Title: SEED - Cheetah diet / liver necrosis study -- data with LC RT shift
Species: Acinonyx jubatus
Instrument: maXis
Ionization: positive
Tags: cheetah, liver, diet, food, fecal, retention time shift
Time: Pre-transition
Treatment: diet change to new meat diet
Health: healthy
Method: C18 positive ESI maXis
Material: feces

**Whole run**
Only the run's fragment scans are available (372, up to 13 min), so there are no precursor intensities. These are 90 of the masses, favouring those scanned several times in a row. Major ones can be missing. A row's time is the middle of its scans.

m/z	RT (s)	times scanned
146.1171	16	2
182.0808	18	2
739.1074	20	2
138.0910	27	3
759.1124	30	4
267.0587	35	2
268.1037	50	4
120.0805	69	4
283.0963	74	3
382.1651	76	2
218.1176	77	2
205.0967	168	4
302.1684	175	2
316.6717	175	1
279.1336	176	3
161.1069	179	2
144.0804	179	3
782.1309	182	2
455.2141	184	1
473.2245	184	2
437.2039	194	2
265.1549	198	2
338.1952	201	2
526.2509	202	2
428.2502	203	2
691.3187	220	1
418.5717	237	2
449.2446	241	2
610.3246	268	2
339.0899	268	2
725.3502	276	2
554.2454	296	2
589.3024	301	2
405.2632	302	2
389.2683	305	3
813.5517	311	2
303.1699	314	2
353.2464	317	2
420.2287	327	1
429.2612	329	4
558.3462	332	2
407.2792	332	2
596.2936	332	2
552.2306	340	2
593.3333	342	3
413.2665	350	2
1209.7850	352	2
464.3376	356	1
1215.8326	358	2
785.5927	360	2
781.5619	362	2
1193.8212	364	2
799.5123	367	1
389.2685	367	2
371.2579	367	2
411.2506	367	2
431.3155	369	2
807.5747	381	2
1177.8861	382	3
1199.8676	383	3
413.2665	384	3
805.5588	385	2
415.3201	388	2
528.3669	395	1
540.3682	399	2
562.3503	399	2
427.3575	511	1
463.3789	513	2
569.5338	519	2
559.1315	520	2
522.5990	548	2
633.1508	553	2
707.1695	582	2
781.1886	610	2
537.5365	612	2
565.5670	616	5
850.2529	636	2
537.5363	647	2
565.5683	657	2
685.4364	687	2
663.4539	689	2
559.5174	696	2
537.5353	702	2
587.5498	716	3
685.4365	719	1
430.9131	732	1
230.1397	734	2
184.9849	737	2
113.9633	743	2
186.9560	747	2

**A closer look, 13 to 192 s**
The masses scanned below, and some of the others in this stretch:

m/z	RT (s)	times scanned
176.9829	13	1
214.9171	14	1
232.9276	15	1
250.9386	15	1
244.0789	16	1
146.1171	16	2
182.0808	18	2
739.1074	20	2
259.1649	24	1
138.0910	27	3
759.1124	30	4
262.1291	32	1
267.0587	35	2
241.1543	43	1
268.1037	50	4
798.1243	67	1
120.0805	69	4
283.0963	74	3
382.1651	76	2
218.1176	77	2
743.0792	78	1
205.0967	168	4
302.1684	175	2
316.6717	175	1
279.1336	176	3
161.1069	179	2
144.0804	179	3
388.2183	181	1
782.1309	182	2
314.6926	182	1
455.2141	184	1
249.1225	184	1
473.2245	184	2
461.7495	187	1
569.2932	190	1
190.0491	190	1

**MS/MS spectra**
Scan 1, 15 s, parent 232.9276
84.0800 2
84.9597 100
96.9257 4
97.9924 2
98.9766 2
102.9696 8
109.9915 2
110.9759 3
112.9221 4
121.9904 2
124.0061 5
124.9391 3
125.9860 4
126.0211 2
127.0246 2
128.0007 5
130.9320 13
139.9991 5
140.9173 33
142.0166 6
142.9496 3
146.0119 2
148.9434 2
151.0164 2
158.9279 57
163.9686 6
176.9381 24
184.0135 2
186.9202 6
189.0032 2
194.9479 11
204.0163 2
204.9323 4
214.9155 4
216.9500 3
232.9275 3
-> Reads as inorganic or metal-containing ion.

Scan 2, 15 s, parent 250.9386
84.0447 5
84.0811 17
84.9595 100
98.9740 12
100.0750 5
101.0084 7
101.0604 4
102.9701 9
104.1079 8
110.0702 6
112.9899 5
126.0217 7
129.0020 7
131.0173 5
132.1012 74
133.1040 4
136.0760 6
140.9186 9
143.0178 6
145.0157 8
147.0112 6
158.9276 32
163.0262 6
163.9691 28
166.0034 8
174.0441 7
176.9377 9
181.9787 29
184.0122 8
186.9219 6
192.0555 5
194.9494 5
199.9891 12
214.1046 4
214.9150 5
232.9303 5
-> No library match. No formula scored well.

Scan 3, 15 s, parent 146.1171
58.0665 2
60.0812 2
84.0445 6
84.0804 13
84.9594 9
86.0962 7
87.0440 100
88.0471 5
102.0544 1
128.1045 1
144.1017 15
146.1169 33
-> [M]+ of C7H16NO2; best candidate, uncertain: Acetylcholine, CC(=O)OCC[N+](C)(C)C.
Structure candidates for C7H16NO2 [M]+, most likely first: Acetylcholine, CC(=O)OCC[N+](C)(C)C (57%); Deoxycarnitine, C[N+](C)(C)CCCC(=O)O (9%); something else (34%)
Peak assignments: 146.1169 precursor; 87.0440 C4H7O2+ loss of C3H9N; 86.0962 C5H12N+ loss of C2H4O2; 84.0804 C5H10N+ loss of C2H6O2; 84.0445 C4H6NO+

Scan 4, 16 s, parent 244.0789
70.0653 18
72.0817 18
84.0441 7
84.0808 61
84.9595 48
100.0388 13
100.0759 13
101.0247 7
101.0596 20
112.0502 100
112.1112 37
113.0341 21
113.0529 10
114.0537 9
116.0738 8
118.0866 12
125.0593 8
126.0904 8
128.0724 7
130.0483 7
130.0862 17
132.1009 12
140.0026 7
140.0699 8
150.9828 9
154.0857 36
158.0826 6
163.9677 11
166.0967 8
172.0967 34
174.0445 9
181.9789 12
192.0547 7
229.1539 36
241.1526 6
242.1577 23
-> Ion formula C8H15NNaO6+; adduct and structure open. This ion alone may not settle the call.

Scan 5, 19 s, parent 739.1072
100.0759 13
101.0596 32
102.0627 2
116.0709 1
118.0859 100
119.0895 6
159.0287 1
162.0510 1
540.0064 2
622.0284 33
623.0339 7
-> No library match. Candidate ion formulas, none certain: C22H32N2O24P+, score 0.08. Low-mass fragments fit 118.0859 C5H12NO2+, 101.0596 C5H9O2+, 100.0759 C5H10NO+.

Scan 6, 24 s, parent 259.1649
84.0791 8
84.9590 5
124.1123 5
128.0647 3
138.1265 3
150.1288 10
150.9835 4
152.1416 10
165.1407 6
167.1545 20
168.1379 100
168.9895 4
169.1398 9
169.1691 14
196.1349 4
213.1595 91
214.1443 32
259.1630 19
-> C12H23N2O4+; most likely C12H22N2O4 as [M+H]+. No structure assigned. A better scan would help confirm this.
Peak assignments: 259.1630 precursor; 213.1595 C11H21N2O2+ loss of CH2O2; 169.1691 C10H21N2+ loss of C2H2O4; 168.1379 C10H18NO+ loss of C2H5NO3; 167.1545 C10H19N2+ loss of C2H4O4; 124.1123 C8H14N+ loss of C4H9NO4

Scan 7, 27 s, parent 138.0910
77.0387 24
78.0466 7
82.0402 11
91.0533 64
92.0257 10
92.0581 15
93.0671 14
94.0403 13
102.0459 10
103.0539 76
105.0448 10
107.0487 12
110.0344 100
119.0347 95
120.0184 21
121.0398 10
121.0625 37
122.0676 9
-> Ion formula C8H12NO+; adduct and structure open.

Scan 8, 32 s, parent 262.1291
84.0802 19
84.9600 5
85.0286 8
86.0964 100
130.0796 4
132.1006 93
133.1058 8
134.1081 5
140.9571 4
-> Ion formula probably C11H20NO6+.
Peak assignments: 132.1006 C6H14NO2+ loss of C5H6O4; 86.0964 C5H12N+ loss of C6H8O6; 85.0286 C4H5O2+ loss of C7H15NO4; 84.0802 C5H10N+ loss of C6H10O6

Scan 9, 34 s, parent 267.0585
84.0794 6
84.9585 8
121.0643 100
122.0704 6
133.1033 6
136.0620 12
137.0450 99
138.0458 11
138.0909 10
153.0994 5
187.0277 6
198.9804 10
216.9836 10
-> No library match. Candidate ion formulas, none certain: C9H12N2NaO6+, score 0.11.

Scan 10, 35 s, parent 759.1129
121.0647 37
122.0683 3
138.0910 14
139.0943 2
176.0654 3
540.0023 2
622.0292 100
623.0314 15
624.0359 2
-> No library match. No formula scored well. Low-mass fragments fit 138.0910 C8H12NO+, 121.0647 C8H9O+.

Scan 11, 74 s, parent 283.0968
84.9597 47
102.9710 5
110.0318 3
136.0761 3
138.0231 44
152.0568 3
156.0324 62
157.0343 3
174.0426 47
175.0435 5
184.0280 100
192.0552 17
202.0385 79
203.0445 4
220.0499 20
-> Reads as calcium adduct ion (CaC11H19N2O4+).

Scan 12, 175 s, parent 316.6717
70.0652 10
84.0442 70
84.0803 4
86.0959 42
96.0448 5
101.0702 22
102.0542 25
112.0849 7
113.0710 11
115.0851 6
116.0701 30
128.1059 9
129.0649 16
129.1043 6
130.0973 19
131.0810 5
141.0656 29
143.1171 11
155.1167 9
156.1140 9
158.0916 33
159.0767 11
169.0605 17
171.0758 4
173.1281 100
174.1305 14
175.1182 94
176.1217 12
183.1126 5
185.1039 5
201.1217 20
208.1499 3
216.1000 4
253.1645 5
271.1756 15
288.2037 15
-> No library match. No formula scored well. Low-mass fragments fit 116.0701 C5H10NO2+, 113.0710 C5H9N2O+, 102.0542 C4H8NO2+, 101.0702 C4H9N2O+, 86.0959 C5H12N+, 84.0442 C4H6NO+, 70.0652 C4H8N+. Commonly read as 86.0959 (leucine or isoleucine immonium), 84.0442 (glutamate or glutamine fragment), though other structures fit.

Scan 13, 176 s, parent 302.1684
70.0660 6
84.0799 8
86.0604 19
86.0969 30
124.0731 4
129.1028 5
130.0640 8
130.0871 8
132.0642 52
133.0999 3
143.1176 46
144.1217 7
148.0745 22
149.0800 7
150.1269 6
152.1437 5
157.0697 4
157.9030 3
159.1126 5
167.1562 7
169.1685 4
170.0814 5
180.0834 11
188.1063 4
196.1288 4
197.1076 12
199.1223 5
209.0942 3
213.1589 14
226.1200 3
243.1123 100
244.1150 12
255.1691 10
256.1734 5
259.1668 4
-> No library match. No formula scored well. Low-mass fragments fit 150.1269 C10H16N+, 143.1176 C7H15N2O+, 130.0640 C9H8N+, 86.0969 C5H12N+, 86.0604 C4H8NO+, 84.0799 C5H10N+. Commonly read as 86.0969 (leucine or isoleucine immonium), though other structures fit.

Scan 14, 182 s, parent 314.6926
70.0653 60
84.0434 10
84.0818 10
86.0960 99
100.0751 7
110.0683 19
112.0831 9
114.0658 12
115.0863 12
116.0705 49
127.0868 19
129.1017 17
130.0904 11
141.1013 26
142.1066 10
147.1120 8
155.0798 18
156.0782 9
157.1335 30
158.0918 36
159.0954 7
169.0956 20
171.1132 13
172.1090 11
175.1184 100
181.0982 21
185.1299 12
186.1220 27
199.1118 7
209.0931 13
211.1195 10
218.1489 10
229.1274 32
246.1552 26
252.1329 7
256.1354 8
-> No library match. No formula scored well. Low-mass fragments fit 114.0658 C4H8N3O+, 86.0960 C5H12N+, 70.0653 C4H8N+. Commonly read as 86.0960 (leucine or isoleucine immonium), 70.0653 (proline immonium), though other structures fit.

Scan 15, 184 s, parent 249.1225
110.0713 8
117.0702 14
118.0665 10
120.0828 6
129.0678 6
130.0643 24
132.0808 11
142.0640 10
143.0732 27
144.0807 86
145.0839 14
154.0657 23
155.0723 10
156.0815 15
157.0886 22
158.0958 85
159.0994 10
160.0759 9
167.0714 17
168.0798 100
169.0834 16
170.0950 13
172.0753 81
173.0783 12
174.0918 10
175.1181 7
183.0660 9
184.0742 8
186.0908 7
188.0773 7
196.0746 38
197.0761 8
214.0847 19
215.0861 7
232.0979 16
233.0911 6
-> C13H17N2O3+; most likely C13H16N2O3 as [M+H]+. No structure assigned.
Structure candidates for C13H16N2O3 [M+H]+, most likely first: 2-amino-3-[2-(2-hydroxyethyl)-1H-indol-3-yl]propanoic acid, NC(Cc1c(CCO)[nH]c2ccccc12)C(=O)O (26%); NC(CC12COCC1Nc1ccccc12)C(=O)O (6%); NC(CC12CCOC1Nc1ccccc12)C(=O)O (4%); NC(CC12OCCC1Nc1ccccc12)C(=O)O (4%); something else (60%)
Peak assignments: 233.0911 C12H13N2O3+ loss of CH4; 214.0847 C13H12NO2+ loss of H2O + NH3; 196.0746 C13H10NO+ loss of 2 H2O + NH3; 186.0908 C12H12NO+ loss of CH5NO2; 174.0918 C11H12NO+ loss of C2H5NO2; 172.0753 C11H10NO+ loss of C2H7NO2; 170.0950 C12H12N+ loss of CH5NO3; 168.0798 C12H10N+; 160.0759 C10H10NO+ loss of C3H7NO2; 158.0958 C11H12N+ loss of C2H5NO3; 157.0886 C11H11N+•; 144.0807 C10H10N+ loss of C3H7NO3; 143.0732 C10H9N+•; 142.0640 C10H8N+ loss of C3H9NO3; 132.0808 C9H10N+ loss of C4H7NO3; 130.0643 C9H8N+ loss of C4H9NO3; 117.0702 C9H9+ loss of C4H8N2O3

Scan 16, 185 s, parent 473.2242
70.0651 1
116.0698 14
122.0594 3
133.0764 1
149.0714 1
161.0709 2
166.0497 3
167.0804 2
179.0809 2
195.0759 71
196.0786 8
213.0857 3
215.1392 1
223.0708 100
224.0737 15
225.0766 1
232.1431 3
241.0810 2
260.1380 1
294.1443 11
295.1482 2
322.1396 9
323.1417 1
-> Ion formula probably C20H33N4O9+. This ion alone may not settle the call.
Peak assignments: 322.1396 C15H20N3O5+ loss of C5H13NO4; 294.1443 C14H20N3O4+ loss of C6H13NO5; 223.0708 C10H11N2O4+; 195.0759 C9H11N2O3+; 116.0698 C5H10NO2+

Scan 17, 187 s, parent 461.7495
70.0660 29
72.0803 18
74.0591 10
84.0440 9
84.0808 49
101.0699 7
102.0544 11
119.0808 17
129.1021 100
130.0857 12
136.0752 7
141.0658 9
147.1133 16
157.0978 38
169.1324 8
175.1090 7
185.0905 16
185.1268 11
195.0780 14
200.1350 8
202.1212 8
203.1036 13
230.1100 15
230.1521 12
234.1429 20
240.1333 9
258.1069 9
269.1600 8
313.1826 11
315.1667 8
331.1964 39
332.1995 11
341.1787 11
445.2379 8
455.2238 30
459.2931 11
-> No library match. No formula scored well. Low-mass fragments fit 141.0658 C6H9N2O2+, 136.0752 C8H10NO+, 130.0857 C6H12NO2+, 129.1021 C6H13N2O+, 119.0808 C4H11N2O2+, 102.0544 C4H8NO2+, 101.0699 C4H9N2O+, 84.0808 C5H10N+, 84.0440 C4H6NO+, 74.0591 C3H8NO+, 72.0803 C4H10N+. Commonly read as 84.0808 (lysine or pipecolate immonium), though other structures fit.

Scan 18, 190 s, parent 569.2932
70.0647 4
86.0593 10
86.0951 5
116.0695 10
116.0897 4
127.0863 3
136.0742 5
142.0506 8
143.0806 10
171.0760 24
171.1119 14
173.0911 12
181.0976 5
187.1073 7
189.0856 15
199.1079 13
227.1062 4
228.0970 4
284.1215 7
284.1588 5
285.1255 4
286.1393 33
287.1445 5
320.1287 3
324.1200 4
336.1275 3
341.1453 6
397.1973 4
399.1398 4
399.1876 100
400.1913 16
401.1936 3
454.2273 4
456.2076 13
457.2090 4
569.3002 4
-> Ion formula probably C25H41N6O9+.
Peak assignments: 456.2076 C19H30N5O8+ loss of C6H11NO; 454.2273 C20H32N5O7+ loss of C5H9NO2; 397.1973 C19H29N2O7+ loss of C6H12N4O2; 341.1453 C14H21N4O6+; 286.1393 C12H20N3O5+; 284.1588 C13H22N3O4+; 199.1079 C9H15N2O3+; 189.0856 C7H13N2O4+; 187.1073 C8H15N2O3+; 181.0976 C9H13N2O2+; 173.0911 C7H13N2O3+; 171.1119 C8H15N2O2+; 171.0760 C7H11N2O3+; 143.0806 C6H11N2O2+; 116.0695 C5H10NO2+; 86.0593 C4H8NO+; 70.0647 C4H8N+

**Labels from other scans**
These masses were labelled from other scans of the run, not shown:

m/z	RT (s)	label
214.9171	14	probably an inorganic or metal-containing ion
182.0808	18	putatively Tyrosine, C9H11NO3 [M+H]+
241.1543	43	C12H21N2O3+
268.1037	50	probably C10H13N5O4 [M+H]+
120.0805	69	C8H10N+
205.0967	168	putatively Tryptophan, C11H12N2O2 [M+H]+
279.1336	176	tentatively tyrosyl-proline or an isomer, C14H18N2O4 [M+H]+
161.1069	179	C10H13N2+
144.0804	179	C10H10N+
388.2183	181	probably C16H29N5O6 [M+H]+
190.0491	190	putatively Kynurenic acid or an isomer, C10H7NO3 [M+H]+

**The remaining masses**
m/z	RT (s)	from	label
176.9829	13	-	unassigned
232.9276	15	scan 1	probably an inorganic or metal-containing ion
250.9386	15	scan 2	unassigned
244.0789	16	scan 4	probably C8H15NNaO6+
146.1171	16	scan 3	tentatively Acetylcholine, C7H16NO2 [M]+
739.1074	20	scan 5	unassigned
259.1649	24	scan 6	probably C12H22N2O4 [M+H]+
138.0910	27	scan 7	probably C8H12NO+
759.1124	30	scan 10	unassigned
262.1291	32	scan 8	tentatively C11H20NO6+
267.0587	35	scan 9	unassigned
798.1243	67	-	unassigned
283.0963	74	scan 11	probably a calcium adduct ion
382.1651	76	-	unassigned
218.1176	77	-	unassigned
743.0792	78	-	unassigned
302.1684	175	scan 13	unassigned
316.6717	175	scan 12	unassigned
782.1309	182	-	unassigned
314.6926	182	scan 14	unassigned
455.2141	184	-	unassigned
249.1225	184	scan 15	probably C13H16N2O3 [M+H]+
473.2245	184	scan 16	tentatively C20H33N4O9+
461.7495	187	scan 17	unassigned
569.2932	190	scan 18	tentatively C25H41N6O9+